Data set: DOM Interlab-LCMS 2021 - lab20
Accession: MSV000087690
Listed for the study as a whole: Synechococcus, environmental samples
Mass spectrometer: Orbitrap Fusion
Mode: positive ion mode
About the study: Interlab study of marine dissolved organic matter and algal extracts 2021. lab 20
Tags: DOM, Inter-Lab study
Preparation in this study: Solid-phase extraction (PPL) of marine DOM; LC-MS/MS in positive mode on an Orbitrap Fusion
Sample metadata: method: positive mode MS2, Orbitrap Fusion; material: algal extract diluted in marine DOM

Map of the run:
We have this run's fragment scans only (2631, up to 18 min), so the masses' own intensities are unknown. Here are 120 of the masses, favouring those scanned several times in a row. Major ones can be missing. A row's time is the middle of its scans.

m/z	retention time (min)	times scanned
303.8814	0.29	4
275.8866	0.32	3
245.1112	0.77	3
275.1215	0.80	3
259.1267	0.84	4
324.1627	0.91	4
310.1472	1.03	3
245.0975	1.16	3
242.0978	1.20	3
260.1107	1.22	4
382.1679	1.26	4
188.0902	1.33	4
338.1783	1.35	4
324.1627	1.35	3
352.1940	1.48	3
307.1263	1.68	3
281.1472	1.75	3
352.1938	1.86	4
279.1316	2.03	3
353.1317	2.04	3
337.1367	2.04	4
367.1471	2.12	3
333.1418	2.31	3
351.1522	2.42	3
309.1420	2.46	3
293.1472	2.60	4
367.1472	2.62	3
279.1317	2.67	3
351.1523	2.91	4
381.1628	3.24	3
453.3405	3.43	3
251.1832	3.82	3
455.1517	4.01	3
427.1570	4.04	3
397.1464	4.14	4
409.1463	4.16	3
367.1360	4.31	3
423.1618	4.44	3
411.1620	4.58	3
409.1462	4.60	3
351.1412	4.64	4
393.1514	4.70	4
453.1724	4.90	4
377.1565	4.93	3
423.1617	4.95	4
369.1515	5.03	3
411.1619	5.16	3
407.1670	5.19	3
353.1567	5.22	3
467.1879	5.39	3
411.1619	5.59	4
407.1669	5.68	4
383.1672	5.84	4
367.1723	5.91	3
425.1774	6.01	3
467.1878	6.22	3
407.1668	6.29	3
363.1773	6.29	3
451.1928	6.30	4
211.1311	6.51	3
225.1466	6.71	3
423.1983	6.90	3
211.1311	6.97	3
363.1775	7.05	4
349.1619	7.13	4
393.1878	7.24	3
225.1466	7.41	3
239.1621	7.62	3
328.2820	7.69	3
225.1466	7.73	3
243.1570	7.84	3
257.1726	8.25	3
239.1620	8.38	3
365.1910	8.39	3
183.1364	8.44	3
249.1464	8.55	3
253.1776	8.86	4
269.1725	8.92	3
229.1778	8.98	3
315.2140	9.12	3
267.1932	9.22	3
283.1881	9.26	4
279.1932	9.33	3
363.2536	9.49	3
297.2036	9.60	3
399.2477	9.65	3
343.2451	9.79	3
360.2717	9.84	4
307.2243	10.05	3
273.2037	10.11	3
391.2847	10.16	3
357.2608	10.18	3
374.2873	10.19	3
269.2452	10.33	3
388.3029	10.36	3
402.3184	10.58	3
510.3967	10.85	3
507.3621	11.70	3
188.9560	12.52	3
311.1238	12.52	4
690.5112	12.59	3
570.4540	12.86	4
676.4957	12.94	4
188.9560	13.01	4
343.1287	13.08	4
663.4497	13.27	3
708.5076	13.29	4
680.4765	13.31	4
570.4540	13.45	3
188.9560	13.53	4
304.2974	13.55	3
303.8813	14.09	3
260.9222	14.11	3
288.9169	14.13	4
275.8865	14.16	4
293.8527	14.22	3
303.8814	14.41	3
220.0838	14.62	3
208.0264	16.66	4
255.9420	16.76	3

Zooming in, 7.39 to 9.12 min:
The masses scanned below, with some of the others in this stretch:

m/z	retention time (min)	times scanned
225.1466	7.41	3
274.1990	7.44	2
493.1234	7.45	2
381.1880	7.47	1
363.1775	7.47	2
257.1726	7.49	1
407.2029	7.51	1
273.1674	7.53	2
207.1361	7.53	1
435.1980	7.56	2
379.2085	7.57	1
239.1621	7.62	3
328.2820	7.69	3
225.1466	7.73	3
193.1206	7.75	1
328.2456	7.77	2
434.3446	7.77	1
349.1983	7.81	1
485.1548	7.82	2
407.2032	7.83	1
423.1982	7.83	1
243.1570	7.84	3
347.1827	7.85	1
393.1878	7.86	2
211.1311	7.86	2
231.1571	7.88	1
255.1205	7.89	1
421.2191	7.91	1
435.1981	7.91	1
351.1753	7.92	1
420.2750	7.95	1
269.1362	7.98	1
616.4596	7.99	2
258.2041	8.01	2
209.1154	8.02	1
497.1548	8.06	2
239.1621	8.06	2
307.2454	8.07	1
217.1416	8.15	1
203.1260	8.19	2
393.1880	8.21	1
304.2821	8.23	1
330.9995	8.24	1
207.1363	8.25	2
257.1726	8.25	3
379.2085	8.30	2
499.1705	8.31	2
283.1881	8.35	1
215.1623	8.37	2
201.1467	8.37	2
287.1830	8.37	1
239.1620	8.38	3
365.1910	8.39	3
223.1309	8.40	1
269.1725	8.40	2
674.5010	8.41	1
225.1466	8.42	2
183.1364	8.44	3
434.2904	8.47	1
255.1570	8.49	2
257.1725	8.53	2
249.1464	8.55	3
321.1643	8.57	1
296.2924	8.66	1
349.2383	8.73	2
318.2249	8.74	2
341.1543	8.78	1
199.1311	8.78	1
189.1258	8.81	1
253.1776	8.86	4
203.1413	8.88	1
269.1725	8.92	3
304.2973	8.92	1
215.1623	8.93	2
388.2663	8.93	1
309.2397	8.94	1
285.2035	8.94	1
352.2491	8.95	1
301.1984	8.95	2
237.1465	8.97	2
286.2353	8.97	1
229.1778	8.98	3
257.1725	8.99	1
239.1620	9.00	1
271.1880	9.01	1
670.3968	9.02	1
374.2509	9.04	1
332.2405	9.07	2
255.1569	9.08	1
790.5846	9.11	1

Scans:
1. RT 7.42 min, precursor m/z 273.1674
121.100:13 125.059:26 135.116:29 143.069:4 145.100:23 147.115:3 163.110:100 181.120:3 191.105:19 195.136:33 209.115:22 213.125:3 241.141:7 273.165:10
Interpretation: Likely formula C14H24O5 ([M+H]+, ion C14H25O5+).
Fragment ions:
- m/z 121.100 C9H13+
- m/z 125.059 C7H9O2+
- m/z 135.116 C10H15+
- m/z 145.100 C11H13+
- m/z 163.110 C11H15O+
- m/z 191.105 C12H15O2+
- m/z 195.136 C12H19O2+
- m/z 209.115 C12H17O3+
- m/z 241.141 C13H21O4+
- m/z 273.165 C14H25O5+ (precursor)

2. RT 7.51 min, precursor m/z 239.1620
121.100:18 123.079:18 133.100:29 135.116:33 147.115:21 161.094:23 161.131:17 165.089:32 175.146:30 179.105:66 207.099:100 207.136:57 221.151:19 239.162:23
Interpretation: Composition C14H23O3+; not identified further.
Fragment ions:
- m/z 121.100 C9H13+
- m/z 123.079 C8H11O+
- m/z 133.100 C10H13+
- m/z 135.116 C10H15+
- m/z 147.115 C11H15+
- m/z 161.094 C11H13O+
- m/z 161.131 C12H17+
- m/z 165.089 C10H13O2+
- m/z 175.146 C13H19+
- m/z 179.105 C11H15O2+
- m/z 207.136 C13H19O2+
- m/z 221.151 C14H21O2+
- m/z 239.162 C14H23O3+ (precursor)

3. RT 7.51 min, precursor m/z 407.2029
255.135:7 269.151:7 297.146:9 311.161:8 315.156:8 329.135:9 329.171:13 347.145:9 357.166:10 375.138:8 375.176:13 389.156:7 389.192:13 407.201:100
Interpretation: Likely formula C22H30O7 ([M+H]+, ion C22H31O7+).
Fragment ions:
- m/z 255.135 C17H19O2+
- m/z 269.151 C18H21O2+
- m/z 297.146 C19H21O3+
- m/z 311.161 C20H23O3+
- m/z 315.156 C19H23O4+
- m/z 329.135 C19H21O5+
- m/z 329.171 C20H25O4+
- m/z 347.145 C19H23O6+
- m/z 357.166 C21H25O5+
- m/z 375.176 C21H27O6+
- m/z 389.192 C22H29O6+
- m/z 407.201 C22H31O7+ (precursor)

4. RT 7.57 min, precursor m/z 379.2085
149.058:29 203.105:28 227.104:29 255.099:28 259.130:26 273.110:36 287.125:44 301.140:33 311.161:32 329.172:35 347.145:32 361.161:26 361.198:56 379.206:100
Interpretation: Composition C21H31O6+; not identified further.
Fragment ions:
- m/z 149.058 C9H9O2+
- m/z 203.105 C13H15O2+
- m/z 259.130 C16H19O3+
- m/z 301.140 C18H21O4+
- m/z 311.161 C20H23O3+
- m/z 329.172 C20H25O4+
- m/z 361.198 C21H29O5+
- m/z 379.206 C21H31O6+ (precursor)

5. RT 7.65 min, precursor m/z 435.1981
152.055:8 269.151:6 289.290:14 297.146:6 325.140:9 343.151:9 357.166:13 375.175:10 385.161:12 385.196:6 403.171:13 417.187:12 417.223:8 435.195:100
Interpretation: Likely formula C23H30O8 ([M+H]+, ion C23H31O8+).
Fragment ions:
- m/z 269.151 C18H21O2+
- m/z 297.146 C19H21O3+
- m/z 325.140 C20H21O4+
- m/z 343.151 C20H23O5+
- m/z 357.166 C21H25O5+
- m/z 385.161 C22H25O6+
- m/z 403.171 C22H27O7+
- m/z 417.187 C23H29O7+
- m/z 435.195 C23H31O8+ (precursor)

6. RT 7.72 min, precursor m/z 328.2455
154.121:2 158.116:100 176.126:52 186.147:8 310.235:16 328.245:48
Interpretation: [M+H]+ of C18H33NO4; probably CC(C)CC1NC(=O)CCCCCCCC(C)OC(=O)CC1O or a near isomer.
Structure candidates for C18H33NO4 [M+H]+, most likely first:
- CC(C)CC1NC(=O)CCCCCCCC(C)OC(=O)CC1O 0.15
- not listed 0.85
Fragment ions:
- m/z 158.116 C8H16NO2+
- m/z 176.126 C8H18NO3+
- m/z 186.147 C10H20NO2+
- m/z 310.235 C18H32NO3+
- m/z 328.245 C18H34NO4+ (precursor)

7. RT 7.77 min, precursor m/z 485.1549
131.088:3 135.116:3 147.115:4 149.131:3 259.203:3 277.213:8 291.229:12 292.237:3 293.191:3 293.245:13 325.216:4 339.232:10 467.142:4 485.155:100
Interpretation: By mass alone: 149.131 C11H17+, 147.115 C11H15+, 135.116 C10H15+.

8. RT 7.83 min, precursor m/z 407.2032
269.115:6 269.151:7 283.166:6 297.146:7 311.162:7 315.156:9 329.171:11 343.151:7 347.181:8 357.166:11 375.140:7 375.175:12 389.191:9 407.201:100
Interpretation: Likely formula C22H30O7 ([M+H]+, ion C22H31O7+).
Fragment ions:
- m/z 269.151 C18H21O2+
- m/z 283.166 C19H23O2+
- m/z 297.146 C19H21O3+
- m/z 311.162 C20H23O3+
- m/z 315.156 C19H23O4+
- m/z 329.171 C20H25O4+
- m/z 343.151 C20H23O5+
- m/z 347.181 C20H27O5+
- m/z 357.166 C21H25O5+
- m/z 389.191 C22H29O6+
- m/z 407.201 C22H31O7+ (precursor)

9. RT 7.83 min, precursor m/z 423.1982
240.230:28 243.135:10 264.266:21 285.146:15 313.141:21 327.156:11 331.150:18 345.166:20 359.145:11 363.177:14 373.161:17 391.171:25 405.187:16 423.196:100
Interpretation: Likely formula C22H30O8 ([M+H]+, ion C22H31O8+).
Fragment ions:
- m/z 243.135 C16H19O2+
- m/z 285.146 C18H21O3+
- m/z 313.141 C19H21O4+
- m/z 327.156 C20H23O4+
- m/z 331.150 C19H23O5+
- m/z 345.166 C20H25O5+
- m/z 359.145 C20H23O6+
- m/z 363.177 C20H27O6+
- m/z 373.161 C21H25O6+
- m/z 391.171 C21H27O7+
- m/z 405.187 C22H29O7+
- m/z 423.196 C22H31O8+ (precursor)

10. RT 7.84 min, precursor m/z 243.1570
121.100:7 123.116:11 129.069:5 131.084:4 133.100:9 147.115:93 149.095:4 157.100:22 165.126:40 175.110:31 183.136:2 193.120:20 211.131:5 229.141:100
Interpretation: Tentatively the lipid FA 12:2;O2 methyl ester (C13H22O4, [M+H]+).
Fragment ions:
- m/z 121.100 C9H13+
- m/z 123.116 C9H15+
- m/z 129.069 C10H9+
- m/z 131.084 C10H11+
- m/z 133.100 C10H13+
- m/z 147.115 C11H15+
- m/z 157.100 C12H13+
- m/z 165.126 C11H17O+
- m/z 175.110 C12H15O+
- m/z 193.120 C12H17O2+
- m/z 211.131 C12H19O3+
- m/z 229.141 C12H21O4+

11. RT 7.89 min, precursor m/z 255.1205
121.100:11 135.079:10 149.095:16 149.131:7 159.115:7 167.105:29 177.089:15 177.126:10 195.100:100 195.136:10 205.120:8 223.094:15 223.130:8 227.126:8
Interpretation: Likely formula C13H18O5 ([M+H]+, ion C13H19O5+).
Fragment ions:
- m/z 121.100 C9H13+
- m/z 135.079 C9H11O+
- m/z 149.095 C10H13O+
- m/z 149.131 C11H17+
- m/z 159.115 C12H15+
- m/z 167.105 C10H15O2+
- m/z 177.089 C11H13O2+
- m/z 177.126 C12H17O+
- m/z 195.100 C11H15O3+
- m/z 223.094 C12H15O4+
- m/z 227.126 C12H19O4+

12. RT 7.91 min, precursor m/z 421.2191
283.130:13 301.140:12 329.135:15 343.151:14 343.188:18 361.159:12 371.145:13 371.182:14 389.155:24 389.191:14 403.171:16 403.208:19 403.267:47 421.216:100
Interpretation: Mass differences fit H2O to 403.208.

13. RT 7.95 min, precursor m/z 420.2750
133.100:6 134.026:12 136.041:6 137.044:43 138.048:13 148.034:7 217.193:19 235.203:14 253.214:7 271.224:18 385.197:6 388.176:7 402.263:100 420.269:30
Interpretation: Mass differences fit H2O to 402.263. By mass alone: 137.044 C5H5N4O+, 133.100 C10H13+.

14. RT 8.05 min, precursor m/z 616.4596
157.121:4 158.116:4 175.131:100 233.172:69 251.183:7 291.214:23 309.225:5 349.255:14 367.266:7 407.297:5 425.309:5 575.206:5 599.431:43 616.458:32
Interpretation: [M+NH4]+ of C30H62O11; a weak lead is PPG (10), CC(O)COC(C)COC(C)COC(C)COC(C)COC(C)COC(C)COC(C)COC(C)COC(C)CO or something close to it.
Structure candidates for C30H62O11 [M+NH4]+, most likely first:
- PPG (10), CC(O)COC(C)COC(C)COC(C)COC(C)COC(C)COC(C)COC(C)COC(C)COC(C)CO 0.27
- not listed 0.73
Fragment ions:
- m/z 157.121 C9H17O2+
- m/z 175.131 C9H19O3+
- m/z 233.172 C12H25O4+
- m/z 251.183 C12H27O5+
- m/z 291.214 C15H31O5+
- m/z 367.266 C18H39O7+
- m/z 599.431 C30H63O11+
- m/z 616.458 C30H66NO11+ (precursor)

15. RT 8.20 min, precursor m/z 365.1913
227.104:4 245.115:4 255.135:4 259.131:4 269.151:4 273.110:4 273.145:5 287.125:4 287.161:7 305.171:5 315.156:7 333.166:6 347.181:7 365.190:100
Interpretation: Likely formula C20H28O6 ([M+H]+, ion C20H29O6+).
Fragment ions:
- m/z 245.115 C15H17O3+
- m/z 255.135 C17H19O2+
- m/z 259.131 C16H19O3+
- m/z 269.151 C18H21O2+
- m/z 273.145 C17H21O3+
- m/z 287.125 C17H19O4+
- m/z 287.161 C18H23O3+
- m/z 305.171 C18H25O4+
- m/z 315.156 C19H23O4+
- m/z 333.166 C19H25O5+
- m/z 347.181 C20H27O5+
- m/z 365.190 C20H29O6+ (precursor)

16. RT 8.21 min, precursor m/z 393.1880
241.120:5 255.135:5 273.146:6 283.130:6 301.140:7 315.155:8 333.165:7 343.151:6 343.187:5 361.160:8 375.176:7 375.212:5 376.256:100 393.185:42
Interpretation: Composition C21H29O7+; not identified further. Some main peaks are unassigned, so the spectrum may be mixed.

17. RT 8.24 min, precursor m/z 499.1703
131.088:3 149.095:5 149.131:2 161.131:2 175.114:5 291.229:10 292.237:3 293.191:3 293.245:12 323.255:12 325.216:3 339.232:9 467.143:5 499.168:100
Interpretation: Mass differences fit CH4O to 467.143. By mass alone: 161.131 C12H17+, 149.131 C11H17+, 149.095 C10H13O+.

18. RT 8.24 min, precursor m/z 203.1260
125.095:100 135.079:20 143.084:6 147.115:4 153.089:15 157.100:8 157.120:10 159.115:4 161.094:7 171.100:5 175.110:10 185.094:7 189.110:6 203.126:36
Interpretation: [M+H]+ of C10H18O4; a weak lead is COC(=O)CCCCCCCC(=O)O or something close to it.
Structure candidates for C10H18O4 [M+H]+, most likely first:
- COC(=O)CCCCCCCC(=O)O 0.23
- Sebacic acid, O=C(O)CCCCCCCCC(=O)O 0.09
- not listed 0.68
Fragment ions:
- m/z 125.095 C8H13O+
- m/z 135.079 C9H11O+
- m/z 153.089 C9H13O2+
- m/z 157.120 C9H17O2+
- m/z 171.100 C9H15O3+
- m/z 189.110 C9H17O4+
- m/z 203.126 C10H19O4+ (precursor)

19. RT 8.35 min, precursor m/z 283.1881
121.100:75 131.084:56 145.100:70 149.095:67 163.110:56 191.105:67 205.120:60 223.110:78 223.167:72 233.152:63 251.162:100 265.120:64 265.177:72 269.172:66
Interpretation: Likely formula C16H26O4 ([M+H]+, ion C16H27O4+).
Fragment ions:
- m/z 121.100 C9H13+
- m/z 131.084 C10H11+
- m/z 145.100 C11H13+
- m/z 149.095 C10H13O+
- m/z 163.110 C11H15O+
- m/z 205.120 C13H17O2+
- m/z 223.167 C14H23O2+
- m/z 233.152 C15H21O2+
- m/z 251.162 C15H23O3+
- m/z 265.177 C16H25O3+
- m/z 269.172 C15H25O4+

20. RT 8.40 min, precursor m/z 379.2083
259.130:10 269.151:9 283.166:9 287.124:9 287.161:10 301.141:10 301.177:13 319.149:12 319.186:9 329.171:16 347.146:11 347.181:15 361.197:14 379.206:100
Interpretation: Likely formula C21H30O6 ([M+H]+, ion C21H31O6+).
Fragment ions:
- m/z 259.130 C16H19O3+
- m/z 269.151 C18H21O2+
- m/z 283.166 C19H23O2+
- m/z 287.161 C18H23O3+
- m/z 301.141 C18H21O4+
- m/z 301.177 C19H25O3+
- m/z 329.171 C20H25O4+
- m/z 347.181 C20H27O5+
- m/z 361.197 C21H29O5+
- m/z 379.206 C21H31O6+ (precursor)

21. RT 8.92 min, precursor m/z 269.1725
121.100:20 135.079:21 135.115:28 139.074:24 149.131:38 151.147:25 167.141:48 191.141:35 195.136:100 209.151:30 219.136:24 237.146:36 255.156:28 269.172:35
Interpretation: Composition C15H25O4+; not identified further. May be an in-source fragment.
Fragment ions:
- m/z 121.100 C9H13+
- m/z 135.079 C9H11O+
- m/z 135.115 C10H15+
- m/z 139.074 C8H11O2+
- m/z 149.131 C11H17+
- m/z 151.147 C11H19+
- m/z 167.141 C11H19O+
- m/z 191.141 C13H19O+
- m/z 195.136 C12H19O2+
- m/z 209.151 C13H21O2+
- m/z 219.136 C14H19O2+
- m/z 237.146 C14H21O3+
- m/z 255.156 C14H23O4+
- m/z 269.172 C15H25O4+ (precursor)

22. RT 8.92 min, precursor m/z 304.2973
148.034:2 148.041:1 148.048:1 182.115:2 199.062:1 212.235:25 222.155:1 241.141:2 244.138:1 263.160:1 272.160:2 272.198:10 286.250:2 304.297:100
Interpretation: Best ion formula, uncertain: C21H38N+. Class: Benzene and substituted derivatives.
Fragment ions:
- m/z 212.235 C14H30N+
- m/z 304.297 C21H38N+ (precursor)

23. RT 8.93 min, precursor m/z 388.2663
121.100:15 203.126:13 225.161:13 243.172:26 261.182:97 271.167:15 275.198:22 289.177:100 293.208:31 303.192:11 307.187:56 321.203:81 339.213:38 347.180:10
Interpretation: Likely formula C20H34O6 ([M+NH4]+, ion C20H38NO6+).
Fragment ions:
- m/z 121.100 C9H13+
- m/z 203.126 C10H19O4+
- m/z 225.161 C17H21+
- m/z 243.172 C17H23O+
- m/z 261.182 C17H25O2+
- m/z 271.167 C18H23O2+
- m/z 275.198 C18H27O2+
- m/z 289.177 C18H25O3+
- m/z 293.208 C18H29O3+
- m/z 303.192 C19H27O3+
- m/z 307.187 C18H27O4+
- m/z 321.203 C19H29O4+
- m/z 339.213 C19H31O5+

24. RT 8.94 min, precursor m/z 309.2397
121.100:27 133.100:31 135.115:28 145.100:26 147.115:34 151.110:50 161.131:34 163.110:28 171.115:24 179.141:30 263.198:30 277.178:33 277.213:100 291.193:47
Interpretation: Composition C19H33O3+; not identified further.
Fragment ions:
- m/z 121.100 C9H13+
- m/z 133.100 C10H13+
- m/z 135.115 C10H15+
- m/z 145.100 C11H13+
- m/z 147.115 C11H15+
- m/z 151.110 C10H15O+
- m/z 161.131 C12H17+
- m/z 163.110 C11H15O+
- m/z 179.141 C12H19O+
- m/z 263.198 C17H27O2+
- m/z 277.213 C18H29O2+

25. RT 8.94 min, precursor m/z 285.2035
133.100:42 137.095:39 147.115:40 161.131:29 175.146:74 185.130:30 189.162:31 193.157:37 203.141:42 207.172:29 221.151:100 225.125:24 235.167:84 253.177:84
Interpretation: Likely formula C16H28O4 ([M+H]+, ion C16H29O4+).
Fragment ions:
- m/z 133.100 C10H13+
- m/z 137.095 C9H13O+
- m/z 147.115 C11H15+
- m/z 175.146 C13H19+
- m/z 185.130 C14H17+
- m/z 189.162 C14H21+
- m/z 193.157 C13H21O+
- m/z 203.141 C14H19O+
- m/z 207.172 C14H23O+
- m/z 221.151 C14H21O2+
- m/z 235.167 C15H23O2+
- m/z 253.177 C15H25O3+

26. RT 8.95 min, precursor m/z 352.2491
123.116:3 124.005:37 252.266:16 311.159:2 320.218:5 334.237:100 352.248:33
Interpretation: Likely formula C17H37NO4S ([M+H]+, ion C17H38NO4S+).
Structure candidates for C17H37NO4S [M+H]+, most likely first:
- Capnine, CC(C)CCCCCCCCCCCC(O)C(N)CS(=O)(=O)O 0.22
- CCCCCCCCCCCCCCC(O)C(N)CS(=O)(=O)O (in silico) 0.07
- not listed 0.71
Fragment ions:
- m/z 124.005 C2H6NO3S+
- m/z 252.266 C17H34N+
- m/z 334.237 C17H36NO3S+
- m/z 352.248 C17H38NO4S+ (precursor)

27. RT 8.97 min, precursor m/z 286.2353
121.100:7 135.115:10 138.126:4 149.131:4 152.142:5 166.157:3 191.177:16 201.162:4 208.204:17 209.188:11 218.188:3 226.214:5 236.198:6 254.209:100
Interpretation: Likely formula C16H31NO3 ([M+H]+, ion C16H32NO3+).
Fragment ions:
- m/z 121.100 C9H13+
- m/z 135.115 C10H15+
- m/z 149.131 C11H17+
- m/z 152.142 C10H18N+
- m/z 191.177 C14H23+
- m/z 208.204 C14H26N+
- m/z 209.188 C14H25O+
- m/z 226.214 C14H28NO+
- m/z 236.198 C15H26NO+
- m/z 254.209 C15H28NO2+

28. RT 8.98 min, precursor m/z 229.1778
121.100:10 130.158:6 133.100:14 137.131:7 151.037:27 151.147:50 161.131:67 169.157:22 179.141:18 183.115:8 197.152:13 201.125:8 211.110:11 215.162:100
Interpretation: Likely formula C13H24O3 ([M+H]+, ion C13H25O3+).
Fragment ions:
- m/z 121.100 C9H13+
- m/z 133.100 C10H13+
- m/z 137.131 C10H17+
- m/z 151.147 C11H19+
- m/z 161.131 C12H17+
- m/z 169.157 C11H21O+
- m/z 179.141 C12H19O+
- m/z 197.152 C12H21O2+
- m/z 215.162 C12H23O3+

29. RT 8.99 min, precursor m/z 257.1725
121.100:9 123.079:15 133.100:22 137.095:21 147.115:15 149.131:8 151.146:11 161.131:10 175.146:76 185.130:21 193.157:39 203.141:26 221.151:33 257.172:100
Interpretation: Composition C14H25O4+; not identified further.
Fragment ions:
- m/z 121.100 C9H13+
- m/z 123.079 C8H11O+
- m/z 133.100 C10H13+
- m/z 137.095 C9H13O+
- m/z 147.115 C11H15+
- m/z 149.131 C11H17+
- m/z 151.146 C11H19+
- m/z 161.131 C12H17+
- m/z 175.146 C13H19+
- m/z 185.130 C14H17+
- m/z 193.157 C13H21O+
- m/z 203.141 C14H19O+
- m/z 221.151 C14H21O2+
- m/z 257.172 C14H25O4+ (precursor)

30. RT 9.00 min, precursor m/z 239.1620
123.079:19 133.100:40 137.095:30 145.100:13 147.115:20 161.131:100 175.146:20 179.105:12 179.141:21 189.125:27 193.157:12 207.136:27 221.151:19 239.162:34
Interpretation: Composition C14H23O3+; not identified further.
Fragment ions:
- m/z 123.079 C8H11O+
- m/z 133.100 C10H13+
- m/z 137.095 C9H13O+
- m/z 145.100 C11H13+
- m/z 147.115 C11H15+
- m/z 161.131 C12H17+
- m/z 175.146 C13H19+
- m/z 179.105 C11H15O2+
- m/z 179.141 C12H19O+
- m/z 189.125 C13H17O+
- m/z 193.157 C13H21O+
- m/z 207.136 C13H19O2+
- m/z 221.151 C14H21O2+
- m/z 239.162 C14H23O3+ (precursor)

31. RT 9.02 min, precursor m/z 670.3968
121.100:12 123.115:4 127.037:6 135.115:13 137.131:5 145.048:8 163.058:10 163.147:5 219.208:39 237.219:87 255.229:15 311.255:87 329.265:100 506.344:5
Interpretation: Tentative formulas, best first: C31H60NO14+ 0.15. By mass alone: 163.058 C6H11O5+, 145.048 C6H9O4+, 137.131 C10H17+, 135.115 C10H15+, 127.037 C6H7O3+, 121.100 C9H13+.

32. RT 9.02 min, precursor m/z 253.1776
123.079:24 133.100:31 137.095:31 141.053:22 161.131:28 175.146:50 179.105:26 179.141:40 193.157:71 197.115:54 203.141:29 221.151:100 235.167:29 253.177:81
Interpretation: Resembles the [M+H]+ spectrum of Methyl jasmonate (CCC=CCC1C(=O)CCC1CC(=O)OC, m/z 225.1485); the precursor differs by +C2H4. Formula C15H24O3, [M+H]+. The formula is firmer than the structure.
Fragment ions:
- m/z 123.079 C8H11O+
- m/z 133.100 C10H13+
- m/z 137.095 C9H13O+
- m/z 161.131 C12H17+
- m/z 175.146 C13H19+
- m/z 179.105 C11H15O2+
- m/z 179.141 C12H19O+
- m/z 193.157 C13H21O+
- m/z 197.115 C11H17O3+
- m/z 203.141 C14H19O+
- m/z 221.151 C14H21O2+
- m/z 235.167 C15H23O2+
- m/z 253.177 C15H25O3+ (precursor)

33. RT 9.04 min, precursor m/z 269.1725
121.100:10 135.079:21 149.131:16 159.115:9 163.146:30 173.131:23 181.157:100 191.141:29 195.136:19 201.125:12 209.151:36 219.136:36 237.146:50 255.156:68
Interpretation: Composition C15H25O4+; not identified further. May be an in-source fragment.
Fragment ions:
- m/z 121.100 C9H13+
- m/z 135.079 C9H11O+
- m/z 149.131 C11H17+
- m/z 159.115 C12H15+
- m/z 163.146 C12H19+
- m/z 173.131 C13H17+
- m/z 181.157 C12H21O+
- m/z 191.141 C13H19O+
- m/z 195.136 C12H19O2+
- m/z 201.125 C14H17O+
- m/z 209.151 C13H21O2+
- m/z 219.136 C14H19O2+
- m/z 237.146 C14H21O3+
- m/z 255.156 C14H23O4+

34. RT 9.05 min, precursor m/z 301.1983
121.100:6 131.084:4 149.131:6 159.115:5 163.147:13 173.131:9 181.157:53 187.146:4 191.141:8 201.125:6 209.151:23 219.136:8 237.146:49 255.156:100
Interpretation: Likely formula C16H28O5 ([M+H]+, ion C16H29O5+).
Fragment ions:
- m/z 121.100 C9H13+
- m/z 131.084 C10H11+
- m/z 149.131 C11H17+
- m/z 159.115 C12H15+
- m/z 163.147 C12H19+
- m/z 173.131 C13H17+
- m/z 181.157 C12H21O+
- m/z 191.141 C13H19O+
- m/z 201.125 C14H17O+
- m/z 209.151 C13H21O2+
- m/z 219.136 C14H19O2+
- m/z 237.146 C14H21O3+
- m/z 255.156 C14H23O4+

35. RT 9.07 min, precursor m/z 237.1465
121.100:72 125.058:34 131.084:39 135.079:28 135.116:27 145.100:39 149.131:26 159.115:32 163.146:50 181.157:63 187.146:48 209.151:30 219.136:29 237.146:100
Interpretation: Composition C14H21O3+; not identified further. May be an in-source fragment.
Fragment ions:
- m/z 121.100 C9H13+
- m/z 125.058 C7H9O2+
- m/z 131.084 C10H11+
- m/z 135.079 C9H11O+
- m/z 135.116 C10H15+
- m/z 145.100 C11H13+
- m/z 149.131 C11H17+
- m/z 159.115 C12H15+
- m/z 163.146 C12H19+
- m/z 181.157 C12H21O+
- m/z 209.151 C13H21O2+
- m/z 219.136 C14H19O2+
- m/z 237.146 C14H21O3+ (precursor)

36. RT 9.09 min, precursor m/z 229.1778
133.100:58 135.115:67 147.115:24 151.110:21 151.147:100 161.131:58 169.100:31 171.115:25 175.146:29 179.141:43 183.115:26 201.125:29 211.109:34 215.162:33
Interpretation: Likely formula C13H24O3 ([M+H]+, ion C13H25O3+).
Fragment ions:
- m/z 133.100 C10H13+
- m/z 135.115 C10H15+
- m/z 147.115 C11H15+
- m/z 151.110 C10H15O+
- m/z 151.147 C11H19+
- m/z 161.131 C12H17+
- m/z 175.146 C13H19+
- m/z 179.141 C12H19O+
- m/z 215.162 C12H23O3+

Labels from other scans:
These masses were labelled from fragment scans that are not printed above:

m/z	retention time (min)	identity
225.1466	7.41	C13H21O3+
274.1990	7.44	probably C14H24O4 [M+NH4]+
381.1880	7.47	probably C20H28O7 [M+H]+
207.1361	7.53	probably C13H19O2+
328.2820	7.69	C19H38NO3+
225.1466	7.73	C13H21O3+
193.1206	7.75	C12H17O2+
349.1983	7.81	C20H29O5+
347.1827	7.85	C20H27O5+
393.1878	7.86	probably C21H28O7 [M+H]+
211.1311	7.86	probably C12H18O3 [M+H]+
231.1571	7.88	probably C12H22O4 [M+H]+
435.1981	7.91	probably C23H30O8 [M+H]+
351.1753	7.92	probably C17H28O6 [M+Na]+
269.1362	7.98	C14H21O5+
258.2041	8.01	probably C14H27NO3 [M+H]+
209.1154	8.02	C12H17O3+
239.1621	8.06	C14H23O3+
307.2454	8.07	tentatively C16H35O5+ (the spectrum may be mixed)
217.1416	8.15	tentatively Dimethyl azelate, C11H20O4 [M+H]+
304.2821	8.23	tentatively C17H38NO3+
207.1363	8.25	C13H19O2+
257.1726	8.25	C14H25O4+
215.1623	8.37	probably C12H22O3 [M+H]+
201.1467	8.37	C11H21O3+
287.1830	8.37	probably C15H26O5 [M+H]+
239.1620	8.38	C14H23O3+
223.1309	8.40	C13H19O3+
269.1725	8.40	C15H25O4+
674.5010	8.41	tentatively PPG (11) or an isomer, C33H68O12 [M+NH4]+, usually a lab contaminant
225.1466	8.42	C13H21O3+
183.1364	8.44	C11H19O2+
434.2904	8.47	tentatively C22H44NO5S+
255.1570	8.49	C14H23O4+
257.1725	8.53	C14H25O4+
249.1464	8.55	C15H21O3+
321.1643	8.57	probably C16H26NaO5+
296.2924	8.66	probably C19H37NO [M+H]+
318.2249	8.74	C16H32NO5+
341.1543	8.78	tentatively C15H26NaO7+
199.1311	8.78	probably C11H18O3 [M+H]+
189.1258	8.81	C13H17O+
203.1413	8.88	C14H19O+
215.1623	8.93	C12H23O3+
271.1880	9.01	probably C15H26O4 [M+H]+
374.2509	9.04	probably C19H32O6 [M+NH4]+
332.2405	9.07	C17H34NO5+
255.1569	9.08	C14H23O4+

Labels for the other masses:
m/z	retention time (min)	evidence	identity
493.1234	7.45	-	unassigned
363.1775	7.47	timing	probably [M+H-H2O]+ of the molecule that gives 381.1880 (C20H28O7)
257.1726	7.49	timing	probably [M+H]+ of the molecule that gives 274.1990 (C14H24O4)
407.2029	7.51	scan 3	probably C22H30O7 [M+H]+
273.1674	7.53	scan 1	probably C14H24O5 [M+H]+
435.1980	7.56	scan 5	probably C23H30O8 [M+H]+
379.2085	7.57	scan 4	C21H31O6+
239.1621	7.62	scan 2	C14H23O3+
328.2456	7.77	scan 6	likely CC(C)CC1NC(=O)CCCCCCCC(C)OC(=O)CC1O or an isomer, C18H33NO4 [M+H]+
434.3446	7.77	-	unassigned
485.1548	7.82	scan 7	unassigned
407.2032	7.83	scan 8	probably C22H30O7 [M+H]+
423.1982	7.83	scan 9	probably C22H30O8 [M+H]+
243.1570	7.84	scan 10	tentatively FA 12:2;O2 methyl ester, C13H22O4 [M+H]+
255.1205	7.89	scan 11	probably C13H18O5 [M+H]+
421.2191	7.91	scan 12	unassigned
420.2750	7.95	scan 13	unassigned
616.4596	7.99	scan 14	tentatively PPG (10) or an isomer, C30H62O11 [M+NH4]+, usually a lab contaminant
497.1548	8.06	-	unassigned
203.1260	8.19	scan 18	tentatively COC(=O)CCCCCCCC(=O)O or an isomer, C10H18O4 [M+H]+
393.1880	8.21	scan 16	probably C21H29O7+ (the spectrum may be mixed)
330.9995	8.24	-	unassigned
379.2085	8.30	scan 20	probably C21H30O6 [M+H]+
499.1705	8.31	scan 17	unassigned
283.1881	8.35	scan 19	probably C16H26O4 [M+H]+
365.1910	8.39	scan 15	probably C20H28O6 [M+H]+
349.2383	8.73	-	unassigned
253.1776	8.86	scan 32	probably C15H24O3 [M+H]+
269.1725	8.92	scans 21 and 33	C15H25O4+
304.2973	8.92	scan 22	tentatively C21H38N+
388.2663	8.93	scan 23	probably C20H34O6 [M+NH4]+
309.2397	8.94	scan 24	C19H33O3+
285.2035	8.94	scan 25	probably C16H28O4 [M+H]+
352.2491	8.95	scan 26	probably C17H37NO4S [M+H]+
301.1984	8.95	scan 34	probably C16H28O5 [M+H]+
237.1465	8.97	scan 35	C14H21O3+
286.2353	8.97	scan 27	probably C16H31NO3 [M+H]+
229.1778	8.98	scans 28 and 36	probably C13H24O3 [M+H]+
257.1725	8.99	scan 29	C14H25O4+
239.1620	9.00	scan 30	C14H23O3+
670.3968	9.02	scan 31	unassigned
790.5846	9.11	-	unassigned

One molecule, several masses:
- At 7.44 min, 2 masses probably come from one molecule, C14H24O4: 274.1990 [M+NH4]+ and 257.1726 [M+H]+.
- At 7.47 min, 2 masses probably come from one molecule, C20H28O7: 381.1880 [M+H]+ and 363.1775 [M+H-H2O]+.